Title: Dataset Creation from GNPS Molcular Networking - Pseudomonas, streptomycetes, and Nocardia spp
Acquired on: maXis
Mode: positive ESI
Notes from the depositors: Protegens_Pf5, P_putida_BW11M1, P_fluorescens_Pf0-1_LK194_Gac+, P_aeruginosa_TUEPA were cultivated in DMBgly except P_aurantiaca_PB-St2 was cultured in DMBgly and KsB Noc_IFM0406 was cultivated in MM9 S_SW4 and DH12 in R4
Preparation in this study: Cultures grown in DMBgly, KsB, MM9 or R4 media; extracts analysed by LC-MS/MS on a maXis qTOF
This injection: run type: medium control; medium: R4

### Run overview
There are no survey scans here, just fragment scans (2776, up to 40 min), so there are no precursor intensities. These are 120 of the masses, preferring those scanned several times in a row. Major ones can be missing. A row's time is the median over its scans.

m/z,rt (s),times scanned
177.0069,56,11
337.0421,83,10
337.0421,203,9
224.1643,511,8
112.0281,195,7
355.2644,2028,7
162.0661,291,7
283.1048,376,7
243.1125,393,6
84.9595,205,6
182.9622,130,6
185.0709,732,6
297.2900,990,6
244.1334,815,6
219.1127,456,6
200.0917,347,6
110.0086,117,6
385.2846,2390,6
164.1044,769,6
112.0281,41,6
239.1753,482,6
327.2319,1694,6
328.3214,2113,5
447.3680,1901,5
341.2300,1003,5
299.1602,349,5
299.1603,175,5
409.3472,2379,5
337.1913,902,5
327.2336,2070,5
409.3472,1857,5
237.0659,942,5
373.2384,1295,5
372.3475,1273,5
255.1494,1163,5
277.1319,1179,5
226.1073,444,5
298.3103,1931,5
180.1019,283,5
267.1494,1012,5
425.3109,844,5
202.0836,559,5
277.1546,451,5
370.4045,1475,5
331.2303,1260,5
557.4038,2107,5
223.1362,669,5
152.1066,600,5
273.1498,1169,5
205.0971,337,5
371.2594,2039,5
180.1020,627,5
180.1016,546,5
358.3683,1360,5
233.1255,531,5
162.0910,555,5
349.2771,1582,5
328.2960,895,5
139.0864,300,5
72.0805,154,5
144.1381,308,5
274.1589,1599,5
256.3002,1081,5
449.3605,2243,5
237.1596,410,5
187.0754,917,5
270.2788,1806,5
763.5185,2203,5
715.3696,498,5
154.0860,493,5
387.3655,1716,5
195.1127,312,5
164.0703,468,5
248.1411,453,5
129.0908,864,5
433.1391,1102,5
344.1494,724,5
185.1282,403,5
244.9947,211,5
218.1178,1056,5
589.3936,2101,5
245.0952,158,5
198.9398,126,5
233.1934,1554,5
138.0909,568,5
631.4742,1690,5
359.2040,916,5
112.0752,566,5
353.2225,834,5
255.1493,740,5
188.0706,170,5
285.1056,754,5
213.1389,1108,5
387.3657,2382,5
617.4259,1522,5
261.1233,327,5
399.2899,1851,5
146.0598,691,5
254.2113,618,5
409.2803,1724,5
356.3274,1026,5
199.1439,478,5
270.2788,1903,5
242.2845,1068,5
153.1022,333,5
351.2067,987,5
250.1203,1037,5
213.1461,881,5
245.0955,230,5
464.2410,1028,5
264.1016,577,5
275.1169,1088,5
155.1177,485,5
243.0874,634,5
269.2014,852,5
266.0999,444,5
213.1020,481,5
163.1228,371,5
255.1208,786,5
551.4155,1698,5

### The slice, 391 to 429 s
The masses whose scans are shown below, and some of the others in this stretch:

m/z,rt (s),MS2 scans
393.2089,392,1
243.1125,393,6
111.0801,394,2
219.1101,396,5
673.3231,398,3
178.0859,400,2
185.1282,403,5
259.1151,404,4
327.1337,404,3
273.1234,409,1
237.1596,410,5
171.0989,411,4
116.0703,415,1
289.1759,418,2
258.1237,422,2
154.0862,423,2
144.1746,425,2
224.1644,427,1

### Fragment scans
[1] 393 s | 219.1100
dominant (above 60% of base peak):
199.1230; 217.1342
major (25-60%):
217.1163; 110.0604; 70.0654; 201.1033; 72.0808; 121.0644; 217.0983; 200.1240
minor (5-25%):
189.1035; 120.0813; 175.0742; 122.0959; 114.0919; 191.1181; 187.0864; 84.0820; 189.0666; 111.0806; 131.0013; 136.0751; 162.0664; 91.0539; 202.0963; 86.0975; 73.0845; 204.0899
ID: Best ion formula, uncertain: C12H15N2O2+. Confidence 0.80.
Peak formulas, by exact mass:
- m/z 70.0654 C4H8N+ (C8H7NO2 lost)
- m/z 72.0808 C4H10N+ (C8H5NO2 lost)
- m/z 91.0539 C7H7+ (C5H8N2O2 lost)
- m/z 110.0604 C6H8NO+ (C6H7NO lost)
- m/z 111.0806 C7H11O+ (C5H4N2O lost)
- m/z 114.0919 C6H12NO+ (C6H3NO lost)
- m/z 120.0813 C8H10N+ (C4H5NO2 lost)
- m/z 121.0644 C8H9O+ (C4H6N2O lost)
- m/z 122.0959 C8H12N+ (C4H3NO2 lost)
- m/z 136.0751 C8H10NO+ (C4H5NO lost)
- m/z 187.0864 C11H11N2O+ (CH4O lost)
- m/z 189.0666 C10H9N2O2+ (C2H6 lost)
- m/z 189.1035 C11H13N2O+ (CH2O lost)
- m/z 191.1181 C11H15N2O+ (CO lost)
- m/z 201.1033 C12H13N2O+ (H2O lost)
- m/z 204.0899 C11H12N2O2+•

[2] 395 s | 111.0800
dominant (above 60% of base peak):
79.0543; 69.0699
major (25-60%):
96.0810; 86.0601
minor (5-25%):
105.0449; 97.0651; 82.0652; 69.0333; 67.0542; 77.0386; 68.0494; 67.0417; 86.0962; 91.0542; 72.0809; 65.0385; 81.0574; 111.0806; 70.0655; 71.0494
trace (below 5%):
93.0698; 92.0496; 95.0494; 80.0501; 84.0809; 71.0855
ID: Ion C7H11O+, likely [M+H]+ of C7H10O; structure open. Confidence 0.82.
Peak formulas, by exact mass:
- m/z 65.0385 C5H5+ (C2H6O lost)
- m/z 67.0542 C5H7+ (C2H4O lost)
- m/z 69.0333 C4H5O+ (C3H6 lost)
- m/z 69.0699 C5H9+ (C2H2O lost)
- m/z 71.0494 C4H7O+ (C3H4 lost)
- m/z 77.0386 C6H5+
- m/z 79.0543 C6H7+ (CH4O lost)
- m/z 93.0698 C7H9+ (H2O lost)
- m/z 97.0651 C6H9O+ (CH2 lost)

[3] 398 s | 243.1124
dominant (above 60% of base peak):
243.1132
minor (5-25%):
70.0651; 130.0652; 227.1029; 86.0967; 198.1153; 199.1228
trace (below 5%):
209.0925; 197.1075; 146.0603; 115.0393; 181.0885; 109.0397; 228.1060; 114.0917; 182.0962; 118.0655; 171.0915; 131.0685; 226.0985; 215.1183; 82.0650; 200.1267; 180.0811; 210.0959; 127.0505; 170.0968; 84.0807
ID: The ion is C14H15N2O2+. Confidence 0.99.
Peak formulas, by exact mass:
- m/z 70.0651 C4H8N+ (C10H7NO2 lost)
- m/z 82.0650 C5H8N+ (C9H7NO2 lost)
- m/z 84.0807 C5H10N+ (C9H5NO2 lost)
- m/z 109.0397 C5H5N2O+ (C9H10O lost)
- m/z 118.0655 C8H8N+ (C6H7NO2 lost)
- m/z 127.0505 C5H7N2O2+ (C9H8 lost)
- m/z 130.0652 C9H8N+ (C5H7NO2 lost)
- m/z 146.0603 C9H8NO+ (C5H7NO lost)
- m/z 170.0968 C12H12N+ (C2H3NO2 lost)
- m/z 171.0915 C11H11N2+ (C3H4O2 lost)
- m/z 180.0811 C13H10N+ (CH5NO2 lost)
- m/z 181.0885 C13H11N+•
- m/z 182.0962 C13H12N+ (CH3NO2 lost)
- m/z 197.1075 C13H13N2+ (CH2O2 lost)
- m/z 198.1153 C13H14N2+•
- m/z 199.1228 C13H15N2+ (CO2 lost)
- m/z 215.1183 C13H15N2O+ (CO lost)
- m/z 243.1132 C14H15N2O2+ precursor

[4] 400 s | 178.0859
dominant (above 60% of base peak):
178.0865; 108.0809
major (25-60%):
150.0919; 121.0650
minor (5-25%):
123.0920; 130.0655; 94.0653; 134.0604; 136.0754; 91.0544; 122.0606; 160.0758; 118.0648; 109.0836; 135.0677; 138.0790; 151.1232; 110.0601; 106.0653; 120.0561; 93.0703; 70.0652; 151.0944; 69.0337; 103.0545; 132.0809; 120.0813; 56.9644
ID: The ion is C10H12NO2+. Confidence 0.99.
Peak formulas, by exact mass:
- m/z 69.0337 C4H5O+ (C6H7NO lost)
- m/z 70.0652 C4H8N+ (C6H4O2 lost)
- m/z 91.0544 C7H7+ (C3H5NO2 lost)
- m/z 93.0703 C7H9+ (C3H3NO2 lost)
- m/z 94.0653 C6H8N+ (C4H4O2 lost)
- m/z 103.0545 C8H7+ (C2H5NO2 lost)
- m/z 106.0653 C7H8N+ (C3H4O2 lost)
- m/z 108.0809 C7H10N+ (C3H2O2 lost)
- m/z 110.0601 C6H8NO+ (C4H4O lost)
- m/z 118.0648 C8H8N+ (C2H4O2 lost)
- m/z 120.0813 C8H10N+ (C2H2O2 lost)
- m/z 121.0650 C8H9O+ (C2H3NO lost)
- m/z 122.0606 C7H8NO+ (C3H4O lost)
- m/z 130.0655 C9H8N+ (CH4O2 lost)
- m/z 132.0809 C9H10N+ (CH2O2 lost)
- m/z 134.0604 C8H8NO+ (C2H4O lost)
- m/z 136.0754 C8H10NO+ (C2H2O lost)
- m/z 150.0919 C9H12NO+ (CO lost)
- m/z 160.0758 C10H10NO+ (H2O lost)

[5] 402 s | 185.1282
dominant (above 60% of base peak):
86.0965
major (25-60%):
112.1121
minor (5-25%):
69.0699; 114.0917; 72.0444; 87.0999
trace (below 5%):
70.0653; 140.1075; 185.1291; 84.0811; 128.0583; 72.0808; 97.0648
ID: Ion C9H17N2O2+, likely [M+H]+ of C9H16N2O2; structure open. Confidence 0.99. Likely class: Carboxylic acids and derivatives.
Peak formulas, by exact mass:
- m/z 69.0699 C5H9+ (C4H8N2O2 lost)
- m/z 70.0653 C4H8N+ (C5H9NO2 lost)
- m/z 72.0444 C3H6NO+ (C6H11NO lost)
- m/z 86.0965 C5H12N+ (C4H5NO2 lost)
- m/z 112.1121 C7H14N+ (C2H3NO2 lost)
- m/z 114.0917 C6H12NO+ (C3H5NO lost)
- m/z 140.1075 C8H14NO+ (CH3NO lost)
- m/z 185.1291 C9H17N2O2+ precursor
Ranked candidates for C9H16N2O2 [M+H]+:
- 3-[(2S)-Butan-2-yl]-6-methylpiperazine-2,5-dione, CCC(C)C1NC(=O)C(C)NC1=O, p=32%
- 3-methyl-6-(2-methylpropyl)piperazine-2,5-dione, CC(C)CC1NC(=O)C(C)NC1=O, p=7%
- other, p=61%

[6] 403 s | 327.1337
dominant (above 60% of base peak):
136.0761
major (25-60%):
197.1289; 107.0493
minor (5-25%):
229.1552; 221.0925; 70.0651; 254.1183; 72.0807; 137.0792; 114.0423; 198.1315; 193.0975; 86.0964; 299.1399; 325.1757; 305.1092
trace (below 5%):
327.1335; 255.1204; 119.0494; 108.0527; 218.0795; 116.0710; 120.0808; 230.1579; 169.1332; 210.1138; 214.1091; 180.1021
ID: [M+H]+ of C18H18N2O4; a weak lead is O=C1NC(Cc2ccc(O)cc2)C(=O)NC1Cc1ccc(O)cc1 or something close to it. Confidence 0.59. Likely class: Carboxylic acids and derivatives.
Peak formulas, by exact mass:
- m/z 70.0651 C4H8N+
- m/z 72.0807 C4H10N+
- m/z 86.0964 C5H12N+
- m/z 107.0493 C7H7O+
- m/z 119.0494 C8H7O+
- m/z 136.0761 C8H10NO+ (C10H9NO3 lost)
- m/z 193.0975 C10H13N2O2+ (C8H6O2 lost)
- m/z 221.0925 C11H13N2O3+ (C7H6O lost)
- m/z 254.1183 C16H16NO2+ (C2H3NO2 lost)
- m/z 299.1399 C17H19N2O3+ (CO lost)
- m/z 327.1335 C18H19N2O4+ precursor

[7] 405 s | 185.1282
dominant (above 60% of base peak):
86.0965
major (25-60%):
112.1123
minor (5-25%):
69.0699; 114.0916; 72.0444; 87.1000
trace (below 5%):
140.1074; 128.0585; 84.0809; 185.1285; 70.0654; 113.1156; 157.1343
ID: Ion C9H17N2O2+, likely [M+H]+ of C9H16N2O2; structure open. Confidence 0.99. Likely class: Carboxylic acids and derivatives.
Peak formulas, by exact mass:
- m/z 69.0699 C5H9+ (C4H8N2O2 lost)
- m/z 72.0444 C3H6NO+ (C6H11NO lost)
- m/z 86.0965 C5H12N+ (C4H5NO2 lost)
- m/z 112.1123 C7H14N+ (C2H3NO2 lost)
- m/z 114.0916 C6H12NO+ (C3H5NO lost)
- m/z 140.1074 C8H14NO+ (CH3NO lost)
- m/z 185.1285 C9H17N2O2+ precursor
Ranked candidates for C9H16N2O2 [M+H]+:
- 3-[(2S)-Butan-2-yl]-6-methylpiperazine-2,5-dione, CCC(C)C1NC(=O)C(C)NC1=O, p=32%
- 3-methyl-6-(2-methylpropyl)piperazine-2,5-dione, CC(C)CC1NC(=O)C(C)NC1=O, p=7%
- other, p=61%

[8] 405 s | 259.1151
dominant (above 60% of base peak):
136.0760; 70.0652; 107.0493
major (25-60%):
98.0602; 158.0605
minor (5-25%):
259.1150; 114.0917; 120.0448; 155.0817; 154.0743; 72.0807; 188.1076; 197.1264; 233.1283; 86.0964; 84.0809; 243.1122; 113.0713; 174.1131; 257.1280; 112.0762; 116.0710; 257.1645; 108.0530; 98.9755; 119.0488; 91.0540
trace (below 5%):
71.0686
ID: By mass alone: 116.0710 C5H10NO2+, 113.0713 C5H9N2O+, 112.0762 C6H10NO+, 91.0540 C7H7+, 86.0964 C5H12N+, 84.0809 C5H10N+, 72.0807 C4H10N+, 70.0652 C4H8N+. Often a marker: 70.0652 (proline immonium); isomers are possible.

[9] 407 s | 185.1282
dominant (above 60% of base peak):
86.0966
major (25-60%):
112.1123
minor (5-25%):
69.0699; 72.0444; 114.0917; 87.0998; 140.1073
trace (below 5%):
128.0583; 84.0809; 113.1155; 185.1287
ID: Ion C9H17N2O2+, likely [M+H]+ of C9H16N2O2; structure open. Confidence 0.99. Likely class: Carboxylic acids and derivatives.
Peak formulas, by exact mass:
- m/z 69.0699 C5H9+ (C4H8N2O2 lost)
- m/z 72.0444 C3H6NO+ (C6H11NO lost)
- m/z 86.0966 C5H12N+ (C4H5NO2 lost)
- m/z 112.1123 C7H14N+ (C2H3NO2 lost)
- m/z 114.0917 C6H12NO+ (C3H5NO lost)
- m/z 140.1073 C8H14NO+ (CH3NO lost)
- m/z 185.1287 C9H17N2O2+ precursor
Ranked candidates for C9H16N2O2 [M+H]+:
- 3-[(2S)-Butan-2-yl]-6-methylpiperazine-2,5-dione, CCC(C)C1NC(=O)C(C)NC1=O, p=32%
- 3-methyl-6-(2-methylpropyl)piperazine-2,5-dione, CC(C)CC1NC(=O)C(C)NC1=O, p=7%
- other, p=61%

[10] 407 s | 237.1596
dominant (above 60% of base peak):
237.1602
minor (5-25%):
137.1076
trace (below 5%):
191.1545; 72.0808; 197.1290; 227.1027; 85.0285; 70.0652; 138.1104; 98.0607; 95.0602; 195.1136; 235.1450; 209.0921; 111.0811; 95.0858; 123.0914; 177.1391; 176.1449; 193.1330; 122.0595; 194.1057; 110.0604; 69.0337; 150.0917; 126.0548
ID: Ion C13H21N2O2+, likely [M+H]+ of C13H20N2O2; structure open. Confidence 0.84.
Peak formulas, by exact mass:
- m/z 70.0652 C4H8N+ (C9H13NO2 lost)
- m/z 72.0808 C4H10N+ (C9H11NO2 lost)
- m/z 85.0285 C4H5O2+ (C9H16N2 lost)
- m/z 95.0602 C5H7N2+ (C8H14O2 lost)
- m/z 95.0858 C7H11+ (C6H10N2O2 lost)
- m/z 98.0607 C5H8NO+ (C8H13NO lost)
- m/z 111.0811 C7H11O+ (C6H10N2O lost)
- m/z 123.0914 C7H11N2+ (C6H10O2 lost)
- m/z 137.1076 C8H13N2+ (C5H8O2 lost)
- m/z 177.1391 C11H17N2+ (C2H4O2 lost)
- m/z 191.1545 C12H19N2+ (CH2O2 lost)
- m/z 193.1330 C11H17N2O+ (C2H4O lost)
- m/z 195.1136 C10H15N2O2+ (C3H6 lost)
- m/z 197.1290 C10H17N2O2+ (C3H4 lost)
- m/z 237.1602 C13H21N2O2+ precursor

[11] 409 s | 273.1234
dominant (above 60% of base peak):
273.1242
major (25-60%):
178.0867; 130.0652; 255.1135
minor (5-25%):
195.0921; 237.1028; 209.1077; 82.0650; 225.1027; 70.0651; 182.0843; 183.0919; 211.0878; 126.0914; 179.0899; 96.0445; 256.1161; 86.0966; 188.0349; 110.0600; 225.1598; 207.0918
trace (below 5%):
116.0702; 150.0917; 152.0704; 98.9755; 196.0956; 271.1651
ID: Ion C15H17N2O3+, likely [M+H]+ of C15H16N2O3; structure open. Confidence 0.94.
Peak formulas, by exact mass:
- m/z 70.0651 C4H8N+
- m/z 82.0650 C5H8N+ (C10H9NO3 lost)
- m/z 86.0966 C5H12N+ (C10H5NO3 lost)
- m/z 96.0445 C5H6NO+ (C10H11NO2 lost)
- m/z 110.0600 C6H8NO+ (C9H9NO2 lost)
- m/z 116.0702 C5H10NO2+ (C10H7NO lost)
- m/z 126.0914 C7H12NO+ (C8H5NO2 lost)
- m/z 130.0652 C9H8N+ (C6H9NO3 lost)
- m/z 150.0917 C9H12NO+ (C6H5NO2 lost)
- m/z 152.0704 C8H10NO2+ (C7H7NO lost)
- m/z 178.0867 C10H12NO2+ (C5H5NO lost)
- m/z 182.0843 C12H10N2+•
- m/z 183.0919 C12H11N2+ (C3H6O3 lost)
- m/z 188.0349 C10H6NO3+ (C5H11N lost)
- m/z 195.0921 C13H11N2+ (C2H6O3 lost)
- m/z 207.0918 C14H11N2+
- m/z 209.1077 C14H13N2+ (CH2O2 + H2O lost)
- m/z 211.0878 C13H11N2O+ (C2H6O2 lost)
- m/z 225.1027 C14H13N2O+ (CH4O2 lost)
- m/z 237.1028 C15H13N2O+ (2 H2O lost)
- m/z 255.1135 C15H15N2O2+ (H2O lost)
- m/z 273.1242 C15H17N2O3+ precursor
Ranked candidates for C15H16N2O3 [M+H]+:
- 2-morpholin-4-yl-5-pyrrol-1-ylbenzoic acid, O=C(O)c1cc(-n2cccc2)ccc1N1CCOCC1, p=44%
- other, p=56%

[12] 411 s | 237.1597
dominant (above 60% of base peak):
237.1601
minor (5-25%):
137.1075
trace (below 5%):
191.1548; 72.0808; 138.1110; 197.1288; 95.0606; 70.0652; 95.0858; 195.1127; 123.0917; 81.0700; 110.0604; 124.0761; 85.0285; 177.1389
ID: Ion C13H21N2O2+, likely [M+H]+ of C13H20N2O2; structure open. Confidence 0.70.
Peak formulas, by exact mass:
- m/z 70.0652 C4H8N+ (C9H13NO2 lost)
- m/z 72.0808 C4H10N+ (C9H11NO2 lost)
- m/z 81.0700 C6H9+ (C7H12N2O2 lost)
- m/z 95.0606 C5H7N2+ (C8H14O2 lost)
- m/z 95.0858 C7H11+ (C6H10N2O2 lost)
- m/z 110.0604 C6H8NO+ (C7H13NO lost)
- m/z 123.0917 C7H11N2+ (C6H10O2 lost)
- m/z 137.1075 C8H13N2+ (C5H8O2 lost)
- m/z 191.1548 C12H19N2+ (CH2O2 lost)
- m/z 195.1127 C10H15N2O2+ (C3H6 lost)
- m/z 197.1288 C10H17N2O2+ (C3H4 lost)
- m/z 237.1601 C13H21N2O2+ precursor

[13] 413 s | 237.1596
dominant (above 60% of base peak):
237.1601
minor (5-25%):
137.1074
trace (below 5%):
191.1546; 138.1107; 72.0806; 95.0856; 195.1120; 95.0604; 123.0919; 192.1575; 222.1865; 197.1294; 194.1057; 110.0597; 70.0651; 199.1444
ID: Ion C13H21N2O2+, likely [M+H]+ of C13H20N2O2; structure open. Confidence 0.79.
Peak formulas, by exact mass:
- m/z 72.0806 C4H10N+ (C9H11NO2 lost)
- m/z 95.0604 C5H7N2+ (C8H14O2 lost)
- m/z 95.0856 C7H11+ (C6H10N2O2 lost)
- m/z 123.0919 C7H11N2+ (C6H10O2 lost)
- m/z 137.1074 C8H13N2+ (C5H8O2 lost)
- m/z 191.1546 C12H19N2+ (CH2O2 lost)
- m/z 195.1120 C10H15N2O2+ (C3H6 lost)
- m/z 237.1601 C13H21N2O2+ precursor

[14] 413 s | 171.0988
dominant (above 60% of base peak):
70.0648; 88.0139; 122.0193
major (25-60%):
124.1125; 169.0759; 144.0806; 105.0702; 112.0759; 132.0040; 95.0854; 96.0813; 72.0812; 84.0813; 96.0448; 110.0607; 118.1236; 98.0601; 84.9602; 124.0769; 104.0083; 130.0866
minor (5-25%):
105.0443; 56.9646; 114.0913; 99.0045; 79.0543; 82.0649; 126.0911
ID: By mass alone: 96.0813 C6H10N+, 96.0448 C5H6NO+.

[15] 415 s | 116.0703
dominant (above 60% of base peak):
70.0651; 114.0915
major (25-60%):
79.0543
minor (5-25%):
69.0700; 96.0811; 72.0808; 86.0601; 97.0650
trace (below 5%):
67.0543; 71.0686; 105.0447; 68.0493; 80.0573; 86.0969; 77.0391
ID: [M+H]+ of C5H9NO2, probably Proline, O=C(O)C1CCCN1.

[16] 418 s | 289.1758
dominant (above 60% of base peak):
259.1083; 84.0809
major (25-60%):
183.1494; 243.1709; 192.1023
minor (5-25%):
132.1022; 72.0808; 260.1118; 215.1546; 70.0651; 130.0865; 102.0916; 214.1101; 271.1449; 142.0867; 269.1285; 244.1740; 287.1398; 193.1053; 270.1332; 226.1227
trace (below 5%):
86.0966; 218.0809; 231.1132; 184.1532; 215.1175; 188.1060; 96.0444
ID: Ion C13H25N2O5+, likely [M+H]+ of C13H24N2O5; structure open. Confidence 1.00.
Peak formulas, by exact mass:
- m/z 70.0651 C4H8N+
- m/z 72.0808 C4H10N+
- m/z 84.0809 C5H10N+
- m/z 86.0966 C5H12N+
- m/z 96.0444 C5H6NO+ (C8H19NO4 lost)
- m/z 102.0916 C5H12NO+ (C8H13NO4 lost)
- m/z 130.0865 C6H12NO2+ (C7H13NO3 lost)
- m/z 132.1022 C6H14NO2+ (C7H11NO3 lost)
- m/z 142.0867 C7H12NO2+ (C6H13NO3 lost)
- m/z 183.1494 C10H19N2O+ (C3H6O4 lost)
- m/z 192.1023 C11H14NO2+
- m/z 243.1709 C12H23N2O3+ (CH2O2 lost)

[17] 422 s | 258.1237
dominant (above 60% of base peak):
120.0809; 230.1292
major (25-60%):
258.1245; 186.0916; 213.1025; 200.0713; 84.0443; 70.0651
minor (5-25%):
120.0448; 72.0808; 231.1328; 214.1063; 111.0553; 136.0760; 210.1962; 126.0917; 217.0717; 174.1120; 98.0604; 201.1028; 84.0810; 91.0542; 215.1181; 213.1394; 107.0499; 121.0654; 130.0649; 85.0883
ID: Ion C14H16N3O2+, likely [M+H]+ of C14H15N3O2; structure open. Confidence 0.82. Likely class: Carboxylic acids and derivatives.
Peak formulas, by exact mass:
- m/z 70.0651 C4H8N+ (C10H8N2O2 lost)
- m/z 72.0808 C4H10N+ (C10H6N2O2 lost)
- m/z 84.0443 C4H6NO+ (C10H10N2O lost)
- m/z 84.0810 C5H10N+ (C9H6N2O2 lost)
- m/z 91.0542 C7H7+ (C7H9N3O2 lost)
- m/z 98.0604 C5H8NO+ (C9H8N2O lost)
- m/z 107.0499 C7H7O+ (C7H9N3O lost)
- m/z 111.0553 C5H7N2O+ (C9H9NO lost)
- m/z 120.0448 C7H6NO+ (C7H10N2O lost)
- m/z 120.0809 C8H10N+ (C6H6N2O2 lost)
- m/z 121.0654 C8H9O+ (C6H7N3O lost)
- m/z 126.0917 C7H12NO+ (C7H4N2O lost)
- m/z 130.0649 C9H8N+ (C5H8N2O2 lost)
- m/z 136.0760 C8H10NO+ (C6H6N2O lost)
- m/z 186.0916 C12H12NO+ (C2H4N2O lost)
- m/z 200.0713 C12H10NO2+ (C2H6N2 lost)
- m/z 201.1028 C12H13N2O+ (C2H3NO lost)
- m/z 213.1025 C13H13N2O+ (CH3NO lost)
- m/z 215.1181 C13H15N2O+ (HNCO lost)
- m/z 230.1292 C13H16N3O+ (CO lost)
- m/z 258.1245 C14H16N3O2+ precursor
Ranked candidates for C14H15N3O2 [M+H]+:
- 3-[(2R,5R)-5-benzyl-3,6-dioxopiperazin-2-yl]propanenitrile, N#CCCC1NC(=O)C(Cc2ccccc2)NC1=O, p=13%
- other, p=87%

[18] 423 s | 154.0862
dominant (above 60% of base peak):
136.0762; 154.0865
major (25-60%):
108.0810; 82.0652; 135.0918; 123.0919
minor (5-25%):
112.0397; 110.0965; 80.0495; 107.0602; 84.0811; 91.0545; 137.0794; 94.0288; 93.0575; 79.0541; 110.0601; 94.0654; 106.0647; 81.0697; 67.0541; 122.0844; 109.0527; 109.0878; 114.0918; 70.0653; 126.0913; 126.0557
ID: Ion C8H12NO2+, likely [M+H]+ of C8H11NO2; structure open. Confidence 0.84.
Peak formulas, by exact mass:
- m/z 67.0541 C5H7+ (C3H5NO2 lost)
- m/z 70.0653 C4H8N+ (C4H4O2 lost)
- m/z 79.0541 C6H7+ (C2H5NO2 lost)
- m/z 80.0495 C5H6N+ (C3H6O2 lost)
- m/z 81.0697 C6H9+ (C2H3NO2 lost)
- m/z 82.0652 C5H8N+ (C3H4O2 lost)
- m/z 84.0811 C5H10N+ (C3H2O2 lost)
- m/z 91.0545 C7H7+ (CH5NO2 lost)
- m/z 94.0288 C5H4NO+ (C3H8O lost)
- m/z 94.0654 C6H8N+ (C2H4O2 lost)
- m/z 106.0647 C7H8N+ (CH4O2 lost)
- m/z 108.0810 C7H10N+ (CH2O2 lost)
- m/z 110.0601 C6H8NO+ (C2H4O lost)
- m/z 110.0965 C7H12N+ (CO2 lost)
- m/z 112.0397 C5H6NO2+ (C3H6 lost)
- m/z 126.0557 C6H8NO2+ (C2H4 lost)
- m/z 126.0913 C7H12NO+ (CO lost)
- m/z 136.0762 C8H10NO+ (H2O lost)
- m/z 154.0865 C8H12NO2+ precursor

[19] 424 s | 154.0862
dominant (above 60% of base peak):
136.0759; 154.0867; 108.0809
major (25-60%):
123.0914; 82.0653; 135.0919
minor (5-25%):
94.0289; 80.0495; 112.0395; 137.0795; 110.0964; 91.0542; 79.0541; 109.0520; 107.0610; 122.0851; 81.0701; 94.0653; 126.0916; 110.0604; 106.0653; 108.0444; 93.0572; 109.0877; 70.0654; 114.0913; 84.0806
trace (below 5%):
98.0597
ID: Ion C8H12NO2+, likely [M+H]+ of C8H11NO2; structure open. Confidence 0.84.
Peak formulas, by exact mass:
- m/z 70.0654 C4H8N+ (C4H4O2 lost)
- m/z 79.0541 C6H7+ (C2H5NO2 lost)
- m/z 80.0495 C5H6N+ (C3H6O2 lost)
- m/z 81.0701 C6H9+ (C2H3NO2 lost)
- m/z 82.0653 C5H8N+ (C3H4O2 lost)
- m/z 84.0806 C5H10N+ (C3H2O2 lost)
- m/z 91.0542 C7H7+ (CH5NO2 lost)
- m/z 94.0289 C5H4NO+ (C3H8O lost)
- m/z 94.0653 C6H8N+ (C2H4O2 lost)
- m/z 98.0597 C5H8NO+ (C3H4O lost)
- m/z 106.0653 C7H8N+ (CH4O2 lost)
- m/z 108.0444 C6H6NO+ (C2H6O lost)
- m/z 108.0809 C7H10N+ (CH2O2 lost)
- m/z 109.0520 C6H7NO+•
- m/z 110.0604 C6H8NO+ (C2H4O lost)
- m/z 110.0964 C7H12N+ (CO2 lost)
- m/z 112.0395 C5H6NO2+ (C3H6 lost)
- m/z 126.0916 C7H12NO+ (CO lost)
- m/z 136.0759 C8H10NO+ (H2O lost)
- m/z 154.0867 C8H12NO2+ precursor

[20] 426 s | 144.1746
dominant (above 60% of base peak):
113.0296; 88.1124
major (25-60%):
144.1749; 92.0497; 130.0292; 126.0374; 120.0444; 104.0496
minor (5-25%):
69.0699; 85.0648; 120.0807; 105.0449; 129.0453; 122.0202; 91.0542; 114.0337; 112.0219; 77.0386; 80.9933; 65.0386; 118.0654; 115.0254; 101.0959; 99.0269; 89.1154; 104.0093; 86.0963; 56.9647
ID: Ion C9H22N+, likely [M+H]+ of C9H21N; structure open. Some main peaks are unassigned, so the spectrum may be mixed.

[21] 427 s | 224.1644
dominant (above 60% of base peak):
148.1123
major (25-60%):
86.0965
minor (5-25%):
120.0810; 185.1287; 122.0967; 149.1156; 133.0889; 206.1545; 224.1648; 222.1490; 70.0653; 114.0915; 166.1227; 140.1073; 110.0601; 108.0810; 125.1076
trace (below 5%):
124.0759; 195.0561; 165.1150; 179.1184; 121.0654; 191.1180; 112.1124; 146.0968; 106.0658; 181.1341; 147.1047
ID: Ion C13H22NO2+, likely [M+H]+ of C13H21NO2; structure open. Confidence 0.92.
Peak formulas, by exact mass:
- m/z 70.0653 C4H8N+ (C9H14O2 lost)
- m/z 86.0965 C5H12N+ (C8H10O2 lost)
- m/z 108.0810 C7H10N+ (C6H12O2 lost)
- m/z 110.0601 C6H8NO+ (C7H14O lost)
- m/z 114.0915 C6H12NO+ (C7H10O lost)
- m/z 120.0810 C8H10N+ (C5H12O2 lost)
- m/z 122.0967 C8H12N+ (C5H10O2 lost)
- m/z 124.0759 C7H10NO+ (C6H12O lost)
- m/z 140.1073 C8H14NO+ (C5H8O lost)
- m/z 148.1123 C10H14N+ (C3H8O2 lost)
- m/z 166.1227 C10H16NO+ (C3H6O lost)
- m/z 206.1545 C13H20NO+ (H2O lost)
- m/z 224.1648 C13H22NO2+ precursor
Ranked candidates for C13H21NO2 [M+H]+:
- 1-[N-(2-hydroxypropyl)-4-methylanilino]propan-2-ol, Cc1ccc(N(CC(C)O)CC(C)O)cc1, p=21%
- 2-[N-(1-hydroxypropan-2-yl)-4-methylanilino]propan-1-ol, Cc1ccc(N(C(C)CO)C(C)CO)cc1, p=6%
- 1-[N-(2-hydroxypropyl)-3-methylanilino]propan-2-ol, Cc1cccc(N(CC(C)O)CC(C)O)c1, p=5%
- other, p=68%

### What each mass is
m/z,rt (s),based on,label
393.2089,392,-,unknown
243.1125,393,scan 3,C14H15N2O2+
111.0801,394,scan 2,probably C7H10O [M+H]+
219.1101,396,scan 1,tentatively C12H15N2O2+
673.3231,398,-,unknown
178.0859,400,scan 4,C10H12NO2+
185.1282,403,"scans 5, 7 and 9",probably C9H16N2O2 [M+H]+
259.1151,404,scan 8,unknown
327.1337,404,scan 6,"tentatively O=C1NC(Cc2ccc(O)cc2)C(=O)NC1Cc1ccc(O)cc1 or an isomer, C18H18N2O4 [M+H]+"
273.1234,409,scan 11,probably C15H16N2O3 [M+H]+
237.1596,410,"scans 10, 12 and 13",probably C13H20N2O2 [M+H]+
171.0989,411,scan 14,unknown
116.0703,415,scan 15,"likely Proline, C5H9NO2 [M+H]+"
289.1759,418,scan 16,probably C13H24N2O5 [M+H]+
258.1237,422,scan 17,probably C14H15N3O2 [M+H]+
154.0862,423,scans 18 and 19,probably C8H11NO2 [M+H]+
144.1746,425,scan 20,probably C9H21N [M+H]+ (the spectrum may be mixed)
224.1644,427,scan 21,probably C13H21NO2 [M+H]+